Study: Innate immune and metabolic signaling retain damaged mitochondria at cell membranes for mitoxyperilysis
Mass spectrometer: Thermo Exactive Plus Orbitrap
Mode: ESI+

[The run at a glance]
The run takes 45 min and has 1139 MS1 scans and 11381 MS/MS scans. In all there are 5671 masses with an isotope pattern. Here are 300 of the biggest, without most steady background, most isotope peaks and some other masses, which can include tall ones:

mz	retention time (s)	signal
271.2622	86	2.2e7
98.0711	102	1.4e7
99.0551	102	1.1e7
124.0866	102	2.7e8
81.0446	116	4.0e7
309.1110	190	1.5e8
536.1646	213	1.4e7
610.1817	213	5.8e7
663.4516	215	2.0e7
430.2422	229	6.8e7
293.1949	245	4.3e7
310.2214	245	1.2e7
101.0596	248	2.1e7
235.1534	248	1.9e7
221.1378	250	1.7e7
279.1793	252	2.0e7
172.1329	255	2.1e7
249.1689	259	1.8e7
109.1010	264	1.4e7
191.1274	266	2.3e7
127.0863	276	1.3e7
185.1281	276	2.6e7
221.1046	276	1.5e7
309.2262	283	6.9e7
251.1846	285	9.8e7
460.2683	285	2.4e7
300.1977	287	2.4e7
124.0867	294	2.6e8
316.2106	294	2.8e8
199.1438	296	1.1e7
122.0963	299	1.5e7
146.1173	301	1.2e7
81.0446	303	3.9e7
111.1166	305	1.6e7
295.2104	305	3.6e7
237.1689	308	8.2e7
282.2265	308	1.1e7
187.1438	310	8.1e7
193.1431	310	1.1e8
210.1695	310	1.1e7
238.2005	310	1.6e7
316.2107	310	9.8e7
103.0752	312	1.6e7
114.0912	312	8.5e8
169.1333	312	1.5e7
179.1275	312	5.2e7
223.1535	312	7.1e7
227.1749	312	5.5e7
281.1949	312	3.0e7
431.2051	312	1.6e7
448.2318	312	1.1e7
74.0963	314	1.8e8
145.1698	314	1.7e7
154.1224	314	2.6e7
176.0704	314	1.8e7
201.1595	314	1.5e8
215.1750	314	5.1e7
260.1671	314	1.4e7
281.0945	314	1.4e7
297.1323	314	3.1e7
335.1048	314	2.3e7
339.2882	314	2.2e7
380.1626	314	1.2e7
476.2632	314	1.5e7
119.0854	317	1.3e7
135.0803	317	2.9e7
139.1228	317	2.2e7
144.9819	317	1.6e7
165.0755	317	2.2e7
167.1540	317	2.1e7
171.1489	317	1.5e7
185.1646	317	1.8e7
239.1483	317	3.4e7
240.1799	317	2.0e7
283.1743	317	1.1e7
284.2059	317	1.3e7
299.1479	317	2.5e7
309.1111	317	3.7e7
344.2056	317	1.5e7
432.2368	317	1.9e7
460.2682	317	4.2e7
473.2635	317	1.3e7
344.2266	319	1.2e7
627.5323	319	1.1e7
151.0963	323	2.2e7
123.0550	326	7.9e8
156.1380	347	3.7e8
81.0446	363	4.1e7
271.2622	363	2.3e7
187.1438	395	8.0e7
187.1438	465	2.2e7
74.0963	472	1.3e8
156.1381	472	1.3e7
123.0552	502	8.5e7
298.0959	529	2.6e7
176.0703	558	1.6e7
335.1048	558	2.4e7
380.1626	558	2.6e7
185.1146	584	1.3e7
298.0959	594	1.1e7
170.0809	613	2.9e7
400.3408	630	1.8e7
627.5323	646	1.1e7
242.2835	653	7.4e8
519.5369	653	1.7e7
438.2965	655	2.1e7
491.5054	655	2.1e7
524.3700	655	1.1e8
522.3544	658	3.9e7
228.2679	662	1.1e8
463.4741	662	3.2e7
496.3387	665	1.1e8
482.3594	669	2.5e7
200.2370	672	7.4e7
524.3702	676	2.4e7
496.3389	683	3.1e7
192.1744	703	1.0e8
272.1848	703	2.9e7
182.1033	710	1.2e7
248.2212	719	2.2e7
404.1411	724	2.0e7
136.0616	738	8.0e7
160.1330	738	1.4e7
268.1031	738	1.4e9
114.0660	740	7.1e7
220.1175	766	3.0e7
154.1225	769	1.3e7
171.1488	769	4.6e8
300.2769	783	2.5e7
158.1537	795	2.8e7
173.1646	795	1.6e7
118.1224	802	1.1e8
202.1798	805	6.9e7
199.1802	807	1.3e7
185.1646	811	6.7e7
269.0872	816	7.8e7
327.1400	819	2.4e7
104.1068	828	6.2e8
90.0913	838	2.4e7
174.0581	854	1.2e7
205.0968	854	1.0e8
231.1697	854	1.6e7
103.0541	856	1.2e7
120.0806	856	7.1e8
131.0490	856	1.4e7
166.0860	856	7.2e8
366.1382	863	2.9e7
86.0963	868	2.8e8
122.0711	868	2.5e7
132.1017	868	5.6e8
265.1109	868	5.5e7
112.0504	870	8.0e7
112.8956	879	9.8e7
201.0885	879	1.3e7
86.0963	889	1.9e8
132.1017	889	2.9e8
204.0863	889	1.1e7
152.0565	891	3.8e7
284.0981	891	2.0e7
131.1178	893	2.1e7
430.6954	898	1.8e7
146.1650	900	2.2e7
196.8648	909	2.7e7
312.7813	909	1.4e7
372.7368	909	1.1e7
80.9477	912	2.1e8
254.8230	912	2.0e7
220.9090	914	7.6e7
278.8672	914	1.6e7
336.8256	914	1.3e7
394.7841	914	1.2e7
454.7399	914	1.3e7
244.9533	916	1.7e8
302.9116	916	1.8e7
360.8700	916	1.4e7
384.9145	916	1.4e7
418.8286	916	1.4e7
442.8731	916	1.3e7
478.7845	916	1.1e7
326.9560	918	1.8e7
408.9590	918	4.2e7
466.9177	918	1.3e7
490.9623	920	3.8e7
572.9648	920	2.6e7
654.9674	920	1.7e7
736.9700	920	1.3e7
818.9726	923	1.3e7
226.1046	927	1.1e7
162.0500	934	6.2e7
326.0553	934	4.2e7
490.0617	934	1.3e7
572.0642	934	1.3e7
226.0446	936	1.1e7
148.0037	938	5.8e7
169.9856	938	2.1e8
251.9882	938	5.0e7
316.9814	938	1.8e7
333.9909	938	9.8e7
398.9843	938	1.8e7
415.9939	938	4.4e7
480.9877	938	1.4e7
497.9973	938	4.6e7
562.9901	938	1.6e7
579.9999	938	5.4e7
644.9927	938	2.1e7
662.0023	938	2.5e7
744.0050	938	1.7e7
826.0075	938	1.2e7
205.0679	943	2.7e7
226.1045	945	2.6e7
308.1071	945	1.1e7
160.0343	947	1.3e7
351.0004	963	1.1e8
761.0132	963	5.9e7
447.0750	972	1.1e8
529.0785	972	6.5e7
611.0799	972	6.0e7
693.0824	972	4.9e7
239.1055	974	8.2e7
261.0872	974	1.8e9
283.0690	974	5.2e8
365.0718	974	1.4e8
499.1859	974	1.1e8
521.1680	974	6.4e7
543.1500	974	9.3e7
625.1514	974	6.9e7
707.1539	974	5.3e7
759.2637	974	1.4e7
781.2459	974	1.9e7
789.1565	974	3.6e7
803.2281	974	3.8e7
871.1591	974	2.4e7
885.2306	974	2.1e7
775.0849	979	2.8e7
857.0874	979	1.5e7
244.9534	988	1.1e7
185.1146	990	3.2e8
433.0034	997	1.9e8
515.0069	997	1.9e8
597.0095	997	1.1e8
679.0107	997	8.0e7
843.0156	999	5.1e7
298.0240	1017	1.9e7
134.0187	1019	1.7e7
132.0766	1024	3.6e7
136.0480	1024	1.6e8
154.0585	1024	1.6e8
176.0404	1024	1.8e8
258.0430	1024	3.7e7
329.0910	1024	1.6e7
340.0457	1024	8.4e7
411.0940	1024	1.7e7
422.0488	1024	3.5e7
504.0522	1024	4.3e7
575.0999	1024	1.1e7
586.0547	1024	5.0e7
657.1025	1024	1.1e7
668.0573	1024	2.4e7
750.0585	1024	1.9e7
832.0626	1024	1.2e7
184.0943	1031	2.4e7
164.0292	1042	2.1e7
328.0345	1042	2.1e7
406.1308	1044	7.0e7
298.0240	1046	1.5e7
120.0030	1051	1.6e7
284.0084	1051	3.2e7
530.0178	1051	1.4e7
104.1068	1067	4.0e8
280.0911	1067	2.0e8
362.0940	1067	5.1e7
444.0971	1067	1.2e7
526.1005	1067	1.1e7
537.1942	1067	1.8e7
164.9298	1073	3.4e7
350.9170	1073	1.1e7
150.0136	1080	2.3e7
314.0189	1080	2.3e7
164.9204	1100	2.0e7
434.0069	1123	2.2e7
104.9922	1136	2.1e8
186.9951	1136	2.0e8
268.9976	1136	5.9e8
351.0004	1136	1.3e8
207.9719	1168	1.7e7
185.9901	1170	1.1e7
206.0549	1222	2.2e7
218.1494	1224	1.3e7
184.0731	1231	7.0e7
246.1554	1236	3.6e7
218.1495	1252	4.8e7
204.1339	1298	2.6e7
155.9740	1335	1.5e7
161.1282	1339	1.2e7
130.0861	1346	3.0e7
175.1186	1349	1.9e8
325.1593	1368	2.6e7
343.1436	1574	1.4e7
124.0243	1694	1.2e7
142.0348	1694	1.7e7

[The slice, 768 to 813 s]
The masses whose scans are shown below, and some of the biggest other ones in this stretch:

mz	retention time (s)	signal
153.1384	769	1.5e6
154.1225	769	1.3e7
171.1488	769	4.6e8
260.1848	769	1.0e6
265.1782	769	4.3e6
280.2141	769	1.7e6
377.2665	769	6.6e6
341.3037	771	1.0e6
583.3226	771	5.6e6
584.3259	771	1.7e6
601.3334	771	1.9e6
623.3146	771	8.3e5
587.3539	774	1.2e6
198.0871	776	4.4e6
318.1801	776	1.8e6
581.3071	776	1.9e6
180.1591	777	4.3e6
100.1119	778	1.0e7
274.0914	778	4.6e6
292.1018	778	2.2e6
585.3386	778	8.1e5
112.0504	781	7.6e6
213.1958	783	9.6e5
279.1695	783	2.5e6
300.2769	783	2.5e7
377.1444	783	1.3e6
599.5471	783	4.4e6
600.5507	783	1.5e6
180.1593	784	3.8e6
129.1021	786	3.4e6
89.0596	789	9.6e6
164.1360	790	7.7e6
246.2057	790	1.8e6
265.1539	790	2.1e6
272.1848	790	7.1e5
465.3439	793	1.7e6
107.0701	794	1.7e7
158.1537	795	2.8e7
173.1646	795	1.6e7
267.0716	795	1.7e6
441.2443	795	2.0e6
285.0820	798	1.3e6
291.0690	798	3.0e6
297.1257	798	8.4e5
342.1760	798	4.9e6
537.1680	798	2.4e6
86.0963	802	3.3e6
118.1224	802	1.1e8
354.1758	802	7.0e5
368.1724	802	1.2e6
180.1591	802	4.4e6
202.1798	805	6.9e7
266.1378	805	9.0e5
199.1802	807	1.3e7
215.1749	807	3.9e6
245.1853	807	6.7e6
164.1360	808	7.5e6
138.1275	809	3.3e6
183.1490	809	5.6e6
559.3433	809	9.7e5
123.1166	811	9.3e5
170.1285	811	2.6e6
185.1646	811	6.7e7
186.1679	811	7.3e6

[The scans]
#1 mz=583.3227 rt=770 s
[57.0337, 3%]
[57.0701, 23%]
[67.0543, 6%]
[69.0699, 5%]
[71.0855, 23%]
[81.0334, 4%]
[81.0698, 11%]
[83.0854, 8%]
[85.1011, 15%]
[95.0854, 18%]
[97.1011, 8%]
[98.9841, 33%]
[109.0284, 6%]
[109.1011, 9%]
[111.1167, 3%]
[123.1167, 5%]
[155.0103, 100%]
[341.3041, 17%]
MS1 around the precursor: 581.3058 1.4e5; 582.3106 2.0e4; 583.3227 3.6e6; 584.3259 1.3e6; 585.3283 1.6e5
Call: Likely the lipid LPI 18:0 (C27H53O12P, [M+H-H2O]+). Estimated probability 0.84.
Assigned peaks: 57.0701: C4H9+; 67.0543: C5H7+; 69.0699: C5H9+; 71.0855: C5H11+; 81.0334: C5H5O+; 81.0698: C6H9+; 83.0854: C6H11+; 85.1011: C6H13+; 95.0854: C7H11+; 97.1011: C7H13+; 98.9841: H4O4P+; 109.0284: C6H5O2+; 109.1011: C8H13+; 123.1167: C9H15+; 155.0103: C3H8O5P+; 341.3041: C21H41O3+

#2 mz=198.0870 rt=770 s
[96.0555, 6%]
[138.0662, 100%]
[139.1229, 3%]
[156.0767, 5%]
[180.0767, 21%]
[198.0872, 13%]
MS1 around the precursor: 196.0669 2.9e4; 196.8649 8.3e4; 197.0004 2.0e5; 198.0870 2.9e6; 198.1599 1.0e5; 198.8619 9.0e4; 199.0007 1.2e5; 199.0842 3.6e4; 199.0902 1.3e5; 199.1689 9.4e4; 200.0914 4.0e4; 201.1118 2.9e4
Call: C8H12N3O3+; most likely C8H11N3O3 as [M+H]+. No structure assigned. Estimated probability 0.98.
Assigned peaks: 96.0555: C4H6N3+; 138.0662: C6H8N3O+ (C2H4O2 lost); 156.0767: C6H10N3O2+ (C2H2O lost); 180.0767: C8H10N3O2+ (H2O lost); 198.0872: precursor
Chance of each structure for C8H11N3O3 [M+H]+: 3-(2-acetamido-1H-imidazol-5-yl)propanoic acid, CC(=O)Nc1ncc(CCC(=O)O)[nH]1 0.49; other 0.51

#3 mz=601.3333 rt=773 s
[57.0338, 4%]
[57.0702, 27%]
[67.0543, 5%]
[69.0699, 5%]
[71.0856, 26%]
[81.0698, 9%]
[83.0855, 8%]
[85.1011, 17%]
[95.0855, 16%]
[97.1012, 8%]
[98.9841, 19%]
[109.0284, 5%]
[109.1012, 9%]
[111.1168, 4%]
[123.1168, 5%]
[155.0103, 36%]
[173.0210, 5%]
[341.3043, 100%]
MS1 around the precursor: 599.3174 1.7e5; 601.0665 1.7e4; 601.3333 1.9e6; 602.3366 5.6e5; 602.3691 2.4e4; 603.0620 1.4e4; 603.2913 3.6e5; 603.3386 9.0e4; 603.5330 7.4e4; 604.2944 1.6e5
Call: Appears at about the same time as scan 1, and the two masses fit one molecule, C27H53O12P, as [M+H-H2O]+ there and [M+H]+ here. Likely the lipid LPI 18:0 (C27H53O12P, [M+H]+). Estimated probability 0.88.
Assigned peaks: 57.0338: C3H5O+; 57.0702: C4H9+; 67.0543: C5H7+; 69.0699: C5H9+; 71.0856: C5H11+; 81.0698: C6H9+; 83.0855: C6H11+; 85.1011: C6H13+; 95.0855: C7H11+; 97.1012: C7H13+; 98.9841: H4O4P+; 109.0284: C6H5O2+; 109.1012: C8H13+; 123.1168: C9H15+; 155.0103: C3H8O5P+; 173.0210: C3H10O6P+; 341.3043: C21H41O3+

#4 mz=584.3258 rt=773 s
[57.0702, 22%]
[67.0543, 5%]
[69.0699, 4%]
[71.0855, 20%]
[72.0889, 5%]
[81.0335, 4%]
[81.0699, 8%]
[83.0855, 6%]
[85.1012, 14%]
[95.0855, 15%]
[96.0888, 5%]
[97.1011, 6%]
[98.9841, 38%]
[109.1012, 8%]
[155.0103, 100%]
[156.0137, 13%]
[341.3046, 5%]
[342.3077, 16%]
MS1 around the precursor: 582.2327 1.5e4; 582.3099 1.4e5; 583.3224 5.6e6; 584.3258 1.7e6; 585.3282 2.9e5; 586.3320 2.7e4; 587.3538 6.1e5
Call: Likely the lipid LPI 18:0 (C27H53O12P, [M+H-H2O]+). The selected precursor is its M+1 isotope peak. Estimated probability 0.79.

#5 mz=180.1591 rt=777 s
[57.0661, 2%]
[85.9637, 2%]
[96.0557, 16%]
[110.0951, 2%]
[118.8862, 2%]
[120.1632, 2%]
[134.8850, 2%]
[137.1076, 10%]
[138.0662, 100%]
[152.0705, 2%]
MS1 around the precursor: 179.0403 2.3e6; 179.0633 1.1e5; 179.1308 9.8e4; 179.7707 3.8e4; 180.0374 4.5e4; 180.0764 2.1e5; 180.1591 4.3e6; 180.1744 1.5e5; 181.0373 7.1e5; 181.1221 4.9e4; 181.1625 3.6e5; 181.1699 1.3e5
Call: No annotation.

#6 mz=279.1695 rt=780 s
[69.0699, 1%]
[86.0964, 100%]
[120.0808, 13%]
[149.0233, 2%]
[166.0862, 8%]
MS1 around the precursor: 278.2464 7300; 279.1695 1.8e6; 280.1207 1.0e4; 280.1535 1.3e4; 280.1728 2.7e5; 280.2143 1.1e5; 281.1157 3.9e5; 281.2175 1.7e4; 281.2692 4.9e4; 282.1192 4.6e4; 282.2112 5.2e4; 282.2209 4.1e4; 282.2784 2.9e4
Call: Tentatively H-Leu-Phe-OH, CC(C)CC(N)C(=O)NC(Cc1ccccc1)C(=O)O or a related isomer (C15H22N2O3, [M+H]+). Estimated probability 0.53.
Assigned peaks: 86.0964: C5H12N+; 120.0808: C8H10N+; 166.0862: C9H12NO2+

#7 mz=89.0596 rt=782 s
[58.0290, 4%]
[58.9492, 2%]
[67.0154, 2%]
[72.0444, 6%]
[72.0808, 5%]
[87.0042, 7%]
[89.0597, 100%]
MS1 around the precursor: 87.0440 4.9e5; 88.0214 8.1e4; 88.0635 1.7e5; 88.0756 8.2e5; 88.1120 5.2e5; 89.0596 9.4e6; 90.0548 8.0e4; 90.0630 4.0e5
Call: Composition C4H9O2+; not identified further. This ion alone may not settle the call.

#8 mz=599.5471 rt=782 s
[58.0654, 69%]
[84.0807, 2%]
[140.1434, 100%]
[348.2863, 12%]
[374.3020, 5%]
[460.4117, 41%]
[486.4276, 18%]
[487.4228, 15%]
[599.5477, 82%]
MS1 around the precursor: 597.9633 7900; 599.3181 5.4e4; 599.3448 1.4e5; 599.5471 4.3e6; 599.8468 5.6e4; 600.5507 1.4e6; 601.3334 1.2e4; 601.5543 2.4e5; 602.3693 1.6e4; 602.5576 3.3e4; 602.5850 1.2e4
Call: Best ion formula, uncertain: C35H67N8+. Estimated probability 0.70.
Assigned peaks: 58.0654: C3H8N+; 140.1434: C9H18N+; 348.2863: C18H34N7+; 374.3020: C20H36N7+; 460.4117: C26H50N7+; 486.4276: C28H52N7+; 487.4228: C27H51N8+; 599.5477: precursor
Chance of each structure for C35H66N8 [M+H]+: CC(C)(C)CC(C)(C)Nc1nc2nc(n1)N(C1CC(C)(C)NC(C)(C)C1)CCCCCCN2C1CC(C)(C)NC(C)(C)C1 0.16; Cc1nc(NC2CCCCC2)nc(N(CCCCCCN(C)C2CC(C)(C)NC(C)(C)C2)C2CC(C)(C)NC(C)(C)C2)n1 0.10; other 0.74

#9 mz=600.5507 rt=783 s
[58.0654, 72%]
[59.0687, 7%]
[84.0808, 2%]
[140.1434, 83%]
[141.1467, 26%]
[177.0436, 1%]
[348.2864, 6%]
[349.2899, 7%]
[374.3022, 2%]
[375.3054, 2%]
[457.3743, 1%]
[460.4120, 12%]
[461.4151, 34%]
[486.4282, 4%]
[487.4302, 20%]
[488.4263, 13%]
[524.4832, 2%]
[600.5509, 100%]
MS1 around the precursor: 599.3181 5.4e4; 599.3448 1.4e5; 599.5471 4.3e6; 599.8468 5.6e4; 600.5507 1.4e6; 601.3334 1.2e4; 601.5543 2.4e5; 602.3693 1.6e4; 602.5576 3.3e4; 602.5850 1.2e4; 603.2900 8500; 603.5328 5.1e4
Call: Best ion formula, uncertain: C35H67N8+. The selected precursor is its M+1 isotope peak. Estimated probability 0.69.

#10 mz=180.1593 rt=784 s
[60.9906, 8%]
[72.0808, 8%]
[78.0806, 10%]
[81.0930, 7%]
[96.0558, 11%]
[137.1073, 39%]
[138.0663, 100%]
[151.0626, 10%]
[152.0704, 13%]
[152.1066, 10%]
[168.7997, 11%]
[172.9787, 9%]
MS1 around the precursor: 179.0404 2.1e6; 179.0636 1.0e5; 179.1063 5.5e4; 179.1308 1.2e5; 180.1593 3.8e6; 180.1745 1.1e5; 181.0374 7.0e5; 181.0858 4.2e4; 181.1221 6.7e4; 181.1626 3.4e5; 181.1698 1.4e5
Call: Unassigned.

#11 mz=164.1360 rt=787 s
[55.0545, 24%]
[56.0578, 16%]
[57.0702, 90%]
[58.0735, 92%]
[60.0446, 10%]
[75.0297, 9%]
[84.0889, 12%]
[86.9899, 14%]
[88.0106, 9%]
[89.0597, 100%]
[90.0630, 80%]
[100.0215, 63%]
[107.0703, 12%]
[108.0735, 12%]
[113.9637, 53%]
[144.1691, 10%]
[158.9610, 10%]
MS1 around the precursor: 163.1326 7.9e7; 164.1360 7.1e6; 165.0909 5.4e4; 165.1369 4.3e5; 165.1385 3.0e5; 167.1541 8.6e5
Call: Losses from the precursor: C4H8 to 108.0735.

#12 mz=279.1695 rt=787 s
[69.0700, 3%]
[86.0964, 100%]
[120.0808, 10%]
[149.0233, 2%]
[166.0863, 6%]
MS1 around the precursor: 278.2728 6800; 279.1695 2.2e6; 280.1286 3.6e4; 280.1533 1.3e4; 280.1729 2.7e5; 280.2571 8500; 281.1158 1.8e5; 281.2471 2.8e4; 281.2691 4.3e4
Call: Tentatively H-Leu-Phe-OH, CC(C)CC(N)C(=O)NC(Cc1ccccc1)C(=O)O or a related isomer (C15H22N2O3, [M+H]+). Estimated probability 0.52.
Assigned peaks: 86.0964: C5H12N+; 120.0808: C8H10N+; 166.0863: C9H12NO2+

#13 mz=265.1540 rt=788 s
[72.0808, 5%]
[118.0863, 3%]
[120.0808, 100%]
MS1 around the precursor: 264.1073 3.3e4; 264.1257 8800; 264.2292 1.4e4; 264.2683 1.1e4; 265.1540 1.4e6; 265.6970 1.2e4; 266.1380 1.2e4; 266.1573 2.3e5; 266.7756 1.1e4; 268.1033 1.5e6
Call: Tentatively Phenylalanylvaline, CC(C)C(NC(=O)C(N)Cc1ccccc1)C(=O)O or a related isomer (C14H20N2O3, [M+H]+). Estimated probability 0.62.
Assigned peaks: 72.0808: C4H10N+; 120.0808: C8H10N+
Chance of each structure for C14H20N2O3 [M+H]+: Phenylalanylvaline, CC(C)C(NC(=O)C(N)Cc1ccccc1)C(=O)O 0.49; CC(C)(C)OC(=O)NC(Cc1ccccc1)C(N)=O 0.03; other 0.48

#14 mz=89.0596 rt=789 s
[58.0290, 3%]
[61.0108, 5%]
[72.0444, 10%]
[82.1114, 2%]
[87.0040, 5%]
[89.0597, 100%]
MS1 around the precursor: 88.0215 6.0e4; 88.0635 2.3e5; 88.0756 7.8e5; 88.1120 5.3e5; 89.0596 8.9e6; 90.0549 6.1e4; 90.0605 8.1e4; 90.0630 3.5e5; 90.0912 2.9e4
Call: Best ion formula, uncertain: C4H9O2+.

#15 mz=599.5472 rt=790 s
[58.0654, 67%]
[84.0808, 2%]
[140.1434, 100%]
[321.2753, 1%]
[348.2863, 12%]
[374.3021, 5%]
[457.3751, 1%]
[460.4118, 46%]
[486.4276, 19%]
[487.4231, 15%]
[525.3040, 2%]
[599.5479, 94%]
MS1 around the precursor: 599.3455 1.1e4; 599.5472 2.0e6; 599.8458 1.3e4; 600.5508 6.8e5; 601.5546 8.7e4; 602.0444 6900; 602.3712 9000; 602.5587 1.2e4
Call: Best ion formula, uncertain: C35H67N8+. Estimated probability 0.70.
Assigned peaks: 58.0654: C3H8N+; 140.1434: C9H18N+; 348.2863: C18H34N7+; 374.3021: C20H36N7+; 460.4118: C26H50N7+; 486.4276: C28H52N7+; 487.4231: C27H51N8+; 599.5479: precursor
Chance of each structure for C35H66N8 [M+H]+: CC(C)(C)CC(C)(C)Nc1nc2nc(n1)N(C1CC(C)(C)NC(C)(C)C1)CCCCCCN2C1CC(C)(C)NC(C)(C)C1 0.16; Cc1nc(NC2CCCCC2)nc(N(CCCCCCN(C)C2CC(C)(C)NC(C)(C)C2)C2CC(C)(C)NC(C)(C)C2)n1 0.10; other 0.74

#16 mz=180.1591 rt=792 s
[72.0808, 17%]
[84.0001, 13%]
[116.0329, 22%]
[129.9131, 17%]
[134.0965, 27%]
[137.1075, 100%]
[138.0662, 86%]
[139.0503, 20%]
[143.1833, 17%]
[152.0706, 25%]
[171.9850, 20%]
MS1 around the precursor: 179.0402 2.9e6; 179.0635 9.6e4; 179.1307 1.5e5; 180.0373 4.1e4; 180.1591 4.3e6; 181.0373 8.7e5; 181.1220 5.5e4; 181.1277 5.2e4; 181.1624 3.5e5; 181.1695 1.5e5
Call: Unassigned.

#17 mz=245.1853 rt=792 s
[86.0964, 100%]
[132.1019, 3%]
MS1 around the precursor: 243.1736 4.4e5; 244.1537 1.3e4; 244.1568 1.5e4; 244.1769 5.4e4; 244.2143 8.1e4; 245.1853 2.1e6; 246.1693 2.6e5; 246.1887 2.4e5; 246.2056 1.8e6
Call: C12H25N2O3+; most likely C12H24N2O3 as [M+H]+. No structure assigned. Estimated probability 1.00.
Assigned peaks: 86.0964: C5H12N+
Chance of each structure for C12H24N2O3 [M+H]+: Isoleucylisoleucine, CCC(C)C(N)C(=O)NC(C(=O)O)C(C)CC 0.06; Leucylleucine, CC(C)CC(N)C(=O)NC(CC(C)C)C(=O)O 0.05; H-Leu-Ile-OH, CCC(C)C(NC(=O)C(N)CC(C)C)C(=O)O 0.05; H-Ile-Leu-OH, CCC(C)C(N)C(=O)NC(CC(C)C)C(=O)O 0.04; other 0.80

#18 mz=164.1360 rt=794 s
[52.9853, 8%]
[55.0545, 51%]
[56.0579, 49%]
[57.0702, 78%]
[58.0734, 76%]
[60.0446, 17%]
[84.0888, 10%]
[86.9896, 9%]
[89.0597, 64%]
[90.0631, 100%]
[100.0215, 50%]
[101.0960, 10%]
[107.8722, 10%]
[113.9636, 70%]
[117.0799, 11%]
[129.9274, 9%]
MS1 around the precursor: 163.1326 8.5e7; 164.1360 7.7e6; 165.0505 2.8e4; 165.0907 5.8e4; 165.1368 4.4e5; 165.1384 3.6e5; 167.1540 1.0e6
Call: Not annotated.

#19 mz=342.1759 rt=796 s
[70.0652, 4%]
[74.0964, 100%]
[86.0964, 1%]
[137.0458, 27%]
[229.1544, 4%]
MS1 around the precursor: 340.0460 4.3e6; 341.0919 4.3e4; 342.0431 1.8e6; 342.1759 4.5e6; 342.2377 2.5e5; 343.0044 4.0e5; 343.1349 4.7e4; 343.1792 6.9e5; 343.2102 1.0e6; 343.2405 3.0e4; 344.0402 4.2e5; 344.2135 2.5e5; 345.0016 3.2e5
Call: Candidate ion formulas, none certain: C14H24N5O5+, score 0.79. The first would be C14H23N5O5 as [M+H]+. Under C14H24N5O5+: fragment formulas: 137.0458 C5H5N4O+, 74.0964 C4H12N+, 70.0652 C4H8N+.

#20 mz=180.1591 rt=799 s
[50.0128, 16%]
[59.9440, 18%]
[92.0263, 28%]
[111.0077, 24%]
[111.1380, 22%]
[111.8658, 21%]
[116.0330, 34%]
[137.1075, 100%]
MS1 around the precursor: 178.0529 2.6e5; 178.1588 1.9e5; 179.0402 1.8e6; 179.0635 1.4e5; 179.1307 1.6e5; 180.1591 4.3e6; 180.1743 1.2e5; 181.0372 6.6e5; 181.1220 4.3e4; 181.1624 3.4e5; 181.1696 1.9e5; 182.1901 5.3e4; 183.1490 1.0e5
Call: Unknown.

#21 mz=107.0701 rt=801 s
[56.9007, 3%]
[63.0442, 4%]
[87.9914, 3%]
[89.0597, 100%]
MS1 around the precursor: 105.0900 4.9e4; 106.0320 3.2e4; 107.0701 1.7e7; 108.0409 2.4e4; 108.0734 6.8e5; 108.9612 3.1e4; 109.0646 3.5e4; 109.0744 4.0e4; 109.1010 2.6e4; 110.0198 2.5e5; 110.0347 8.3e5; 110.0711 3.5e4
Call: C4H11O3+; most likely C4H10O3 as [M+H]+. No structure assigned. Estimated probability 0.77.
Assigned peaks: 63.0442: C2H7O2+ (C2H4O lost); 89.0597: C4H9O2+ (H2O lost)
Chance of each structure for C4H10O3 [M+H]+: Diethylene glycol, OCCOCCO 0.41; 1,2,4-Butanetriol, OCCC(O)CO 0.18; 3-methoxypropane-1,2-diol, COCC(O)CO 0.12; other 0.29

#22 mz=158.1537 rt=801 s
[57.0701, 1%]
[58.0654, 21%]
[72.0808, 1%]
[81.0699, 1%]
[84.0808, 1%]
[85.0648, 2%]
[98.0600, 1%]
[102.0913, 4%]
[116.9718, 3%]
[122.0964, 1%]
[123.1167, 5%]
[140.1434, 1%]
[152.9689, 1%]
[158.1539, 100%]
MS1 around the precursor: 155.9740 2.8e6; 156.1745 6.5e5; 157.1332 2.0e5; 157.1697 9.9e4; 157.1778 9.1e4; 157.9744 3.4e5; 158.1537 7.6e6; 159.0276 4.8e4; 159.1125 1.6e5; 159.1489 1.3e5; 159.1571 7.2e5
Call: [M+H]+ of C9H19NO, probably 2,2,6,6-Tetramethyl-4-piperidinol, CC1(C)CC(O)CC(C)(C)N1. Estimated probability 0.76.
Assigned peaks: 57.0701: C4H9+; 58.0654: C3H8N+; 85.0648: C5H9O+ (C4H11N lost); 102.0913: C5H12NO+ (C4H8 lost); 123.1167: C9H15+ (H2O + NH3 lost); 158.1539: precursor
Chance of each structure for C9H19NO [M+H]+: 2,2,6,6-Tetramethyl-4-piperidinol, CC1(C)CC(O)CC(C)(C)N1 0.76; other 0.24

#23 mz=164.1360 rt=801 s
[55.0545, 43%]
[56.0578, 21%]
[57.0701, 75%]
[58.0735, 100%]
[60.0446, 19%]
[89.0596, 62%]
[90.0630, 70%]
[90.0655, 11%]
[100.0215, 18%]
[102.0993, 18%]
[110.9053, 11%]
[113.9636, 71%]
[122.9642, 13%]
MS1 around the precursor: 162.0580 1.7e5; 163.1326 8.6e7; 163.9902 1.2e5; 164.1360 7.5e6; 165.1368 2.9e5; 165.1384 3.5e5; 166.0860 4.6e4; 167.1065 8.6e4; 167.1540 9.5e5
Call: Not annotated.

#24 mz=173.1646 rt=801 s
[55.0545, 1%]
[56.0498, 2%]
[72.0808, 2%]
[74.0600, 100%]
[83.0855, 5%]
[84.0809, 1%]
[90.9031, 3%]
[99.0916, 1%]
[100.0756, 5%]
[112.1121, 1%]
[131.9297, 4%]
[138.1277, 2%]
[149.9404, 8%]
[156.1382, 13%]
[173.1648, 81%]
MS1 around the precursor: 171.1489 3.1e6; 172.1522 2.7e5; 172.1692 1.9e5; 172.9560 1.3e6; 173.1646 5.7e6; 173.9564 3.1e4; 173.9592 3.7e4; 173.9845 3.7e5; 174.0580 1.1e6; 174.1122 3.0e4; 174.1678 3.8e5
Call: [M+H]+ of C9H20N2O; best candidate, uncertain: 1-hydroxy-2,2,6,6-tetramethylpiperidin-4-amine, CC1(C)CC(N)CC(C)(C)N1O. Estimated probability 0.53.
Assigned peaks: 74.0600: C3H8NO+ (C6H13N lost); 83.0855: C6H11+ (C3H10N2O lost); 100.0756: C5H10NO+ (C4H11N lost); 156.1382: C9H18NO+ (NH3 lost); 173.1648: precursor
Chance of each structure for C9H20N2O [M+H]+: 1-hydroxy-2,2,6,6-tetramethylpiperidin-4-amine, CC1(C)CC(N)CC(C)(C)N1O 0.53; other 0.47

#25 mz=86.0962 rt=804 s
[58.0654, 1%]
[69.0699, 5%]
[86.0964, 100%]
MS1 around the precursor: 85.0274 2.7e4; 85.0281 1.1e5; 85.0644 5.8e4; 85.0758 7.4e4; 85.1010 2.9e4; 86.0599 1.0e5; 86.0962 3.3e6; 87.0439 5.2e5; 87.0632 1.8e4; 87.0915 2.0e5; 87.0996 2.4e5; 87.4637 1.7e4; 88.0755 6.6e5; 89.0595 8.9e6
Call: Elutes with scan 17, which has this ion among its fragments, so it may be a piece broken off in the ion source. From this scan alone: C5H12N+; most likely C5H11N as [M+H]+. No structure assigned. Estimated probability 0.87.
Assigned peaks: 58.0654: C3H8N+ (C2H4 lost); 69.0699: C5H9+ (NH3 lost); 86.0964: precursor
Chance of each structure for C5H11N [M+H]+: Piperidine, C1CCNCC1 0.36; other 0.64

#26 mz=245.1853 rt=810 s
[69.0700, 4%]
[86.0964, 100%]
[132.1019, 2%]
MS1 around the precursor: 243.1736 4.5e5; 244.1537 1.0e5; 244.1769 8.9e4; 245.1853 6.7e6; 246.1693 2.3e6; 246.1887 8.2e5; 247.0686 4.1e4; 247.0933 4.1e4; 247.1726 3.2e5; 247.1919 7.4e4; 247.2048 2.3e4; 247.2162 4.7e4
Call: C12H25N2O3+; most likely C12H24N2O3 as [M+H]+. No structure assigned. Estimated probability 1.00.
Assigned peaks: 69.0700: C5H9+; 86.0964: C5H12N+
Chance of each structure for C12H24N2O3 [M+H]+: Isoleucylisoleucine, CCC(C)C(N)C(=O)NC(C(=O)O)C(C)CC 0.06; Leucylleucine, CC(C)CC(N)C(=O)NC(CC(C)C)C(=O)O 0.05; H-Leu-Ile-OH, CCC(C)C(NC(=O)C(N)CC(C)C)C(=O)O 0.05; H-Ile-Leu-OH, CCC(C)C(N)C(=O)NC(CC(C)C)C(=O)O 0.04; other 0.80

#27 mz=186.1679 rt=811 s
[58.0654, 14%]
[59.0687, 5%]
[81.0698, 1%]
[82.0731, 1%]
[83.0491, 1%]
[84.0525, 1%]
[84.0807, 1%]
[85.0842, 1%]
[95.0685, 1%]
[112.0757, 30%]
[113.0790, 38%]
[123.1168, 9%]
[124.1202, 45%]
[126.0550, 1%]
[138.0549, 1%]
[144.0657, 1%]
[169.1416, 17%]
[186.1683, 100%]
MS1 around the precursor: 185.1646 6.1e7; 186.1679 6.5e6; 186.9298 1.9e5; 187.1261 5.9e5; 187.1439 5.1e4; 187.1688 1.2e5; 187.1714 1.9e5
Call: Composition C10H21N2O+; not identified further. The selected precursor is its M+1 isotope peak.

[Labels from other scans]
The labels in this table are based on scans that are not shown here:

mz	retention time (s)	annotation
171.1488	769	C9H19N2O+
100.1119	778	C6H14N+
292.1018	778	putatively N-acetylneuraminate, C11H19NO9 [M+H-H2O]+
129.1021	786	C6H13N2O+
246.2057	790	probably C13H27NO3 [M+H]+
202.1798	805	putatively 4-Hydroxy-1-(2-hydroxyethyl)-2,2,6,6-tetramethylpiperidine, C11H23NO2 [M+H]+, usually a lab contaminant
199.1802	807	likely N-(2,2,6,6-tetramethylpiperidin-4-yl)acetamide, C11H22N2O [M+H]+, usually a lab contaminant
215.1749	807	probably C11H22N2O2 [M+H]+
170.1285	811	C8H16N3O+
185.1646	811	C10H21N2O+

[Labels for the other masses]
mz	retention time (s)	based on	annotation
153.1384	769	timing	probably [M+H-H2O]+ of the molecule that gives 171.1488 (C9H18N2O)
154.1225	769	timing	probably [M+H-NH3]+ of the molecule that gives 171.1488 (C9H18N2O)
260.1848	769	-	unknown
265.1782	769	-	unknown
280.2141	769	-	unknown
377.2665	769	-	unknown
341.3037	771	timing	probably an in-source fragment of the molecule that gives 601.3334 (likely LPI 18:0)
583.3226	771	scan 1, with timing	probably [M+H-H2O]+ of the molecule that gives 601.3334 (likely LPI 18:0)
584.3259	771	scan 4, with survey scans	probably an isotope peak of 583.3226
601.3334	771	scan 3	likely LPI 18:0, C27H53O12P [M+H]+
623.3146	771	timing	probably [M+Na]+ of the molecule that gives 601.3334 (likely LPI 18:0)
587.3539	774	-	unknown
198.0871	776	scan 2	probably C8H11N3O3 [M+H]+
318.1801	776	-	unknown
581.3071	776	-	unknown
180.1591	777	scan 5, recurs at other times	unknown (perhaps background, or a peak's tail)
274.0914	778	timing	probably [M+H-2H2O]+ of the molecule that gives 292.1018 (putatively N-acetylneuraminate)
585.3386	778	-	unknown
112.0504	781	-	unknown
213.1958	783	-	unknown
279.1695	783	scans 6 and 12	tentatively H-Leu-Phe-OH or an isomer, C15H22N2O3 [M+H]+
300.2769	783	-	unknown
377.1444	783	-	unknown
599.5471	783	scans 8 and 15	tentatively C35H67N8+
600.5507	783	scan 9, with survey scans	probably an isotope peak of 599.5471
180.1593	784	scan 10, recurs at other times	unknown (perhaps background, or a peak's tail)
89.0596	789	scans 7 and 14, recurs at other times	probably C4H9O2+ (perhaps background, or a peak's tail)
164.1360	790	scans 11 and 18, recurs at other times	unknown (perhaps background, or a peak's tail)
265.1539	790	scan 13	tentatively Phenylalanylvaline or an isomer, C14H20N2O3 [M+H]+
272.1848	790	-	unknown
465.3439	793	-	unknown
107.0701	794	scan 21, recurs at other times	probably C4H10O3 [M+H]+ (perhaps background, or a peak's tail)
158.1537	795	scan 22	likely 2,2,6,6-Tetramethyl-4-piperidinol, C9H19NO [M+H]+, usually a lab contaminant
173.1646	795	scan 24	tentatively 1-hydroxy-2,2,6,6-tetramethylpiperidin-4-amine, C9H20N2O [M+H]+
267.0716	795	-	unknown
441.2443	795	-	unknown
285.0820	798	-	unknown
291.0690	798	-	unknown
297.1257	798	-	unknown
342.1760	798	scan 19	unknown
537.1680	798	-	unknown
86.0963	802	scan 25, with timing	C5H12N+, probably an in-source fragment of the molecule that gives 245.1853 (C12H24N2O3)
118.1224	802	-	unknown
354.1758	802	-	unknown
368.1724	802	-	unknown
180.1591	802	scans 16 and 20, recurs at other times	unknown (perhaps background, or a peak's tail)
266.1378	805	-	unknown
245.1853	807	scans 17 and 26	probably C12H24N2O3 [M+H]+
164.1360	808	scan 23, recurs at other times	unknown (perhaps background, or a peak's tail)
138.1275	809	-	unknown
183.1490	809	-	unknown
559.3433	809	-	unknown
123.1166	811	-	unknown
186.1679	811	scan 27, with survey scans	probably an isotope peak of 185.1646

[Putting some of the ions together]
- At 769 s, 3 masses probably come from one molecule, C9H18N2O: 171.1488 [M+H]+, 153.1384 [M+H-H2O]+ and 154.1225 [M+H-NH3]+.
- At 771 s, 4 masses probably come from one molecule, likely LPI 18:0 (C27H53O12P): 601.3334 [M+H]+, 623.3146 [M+Na]+, 583.3226 [M+H-H2O]+ and 341.3037 fragment.
- At 778 s, 2 masses probably come from one molecule, putatively N-acetylneuraminate (C11H19NO9): 292.1018 [M+H-H2O]+ and 274.0914 [M+H-2H2O]+.
- At 807 s, 2 masses probably come from one molecule, C12H24N2O3: 245.1853 [M+H]+ and 86.0963 fragment.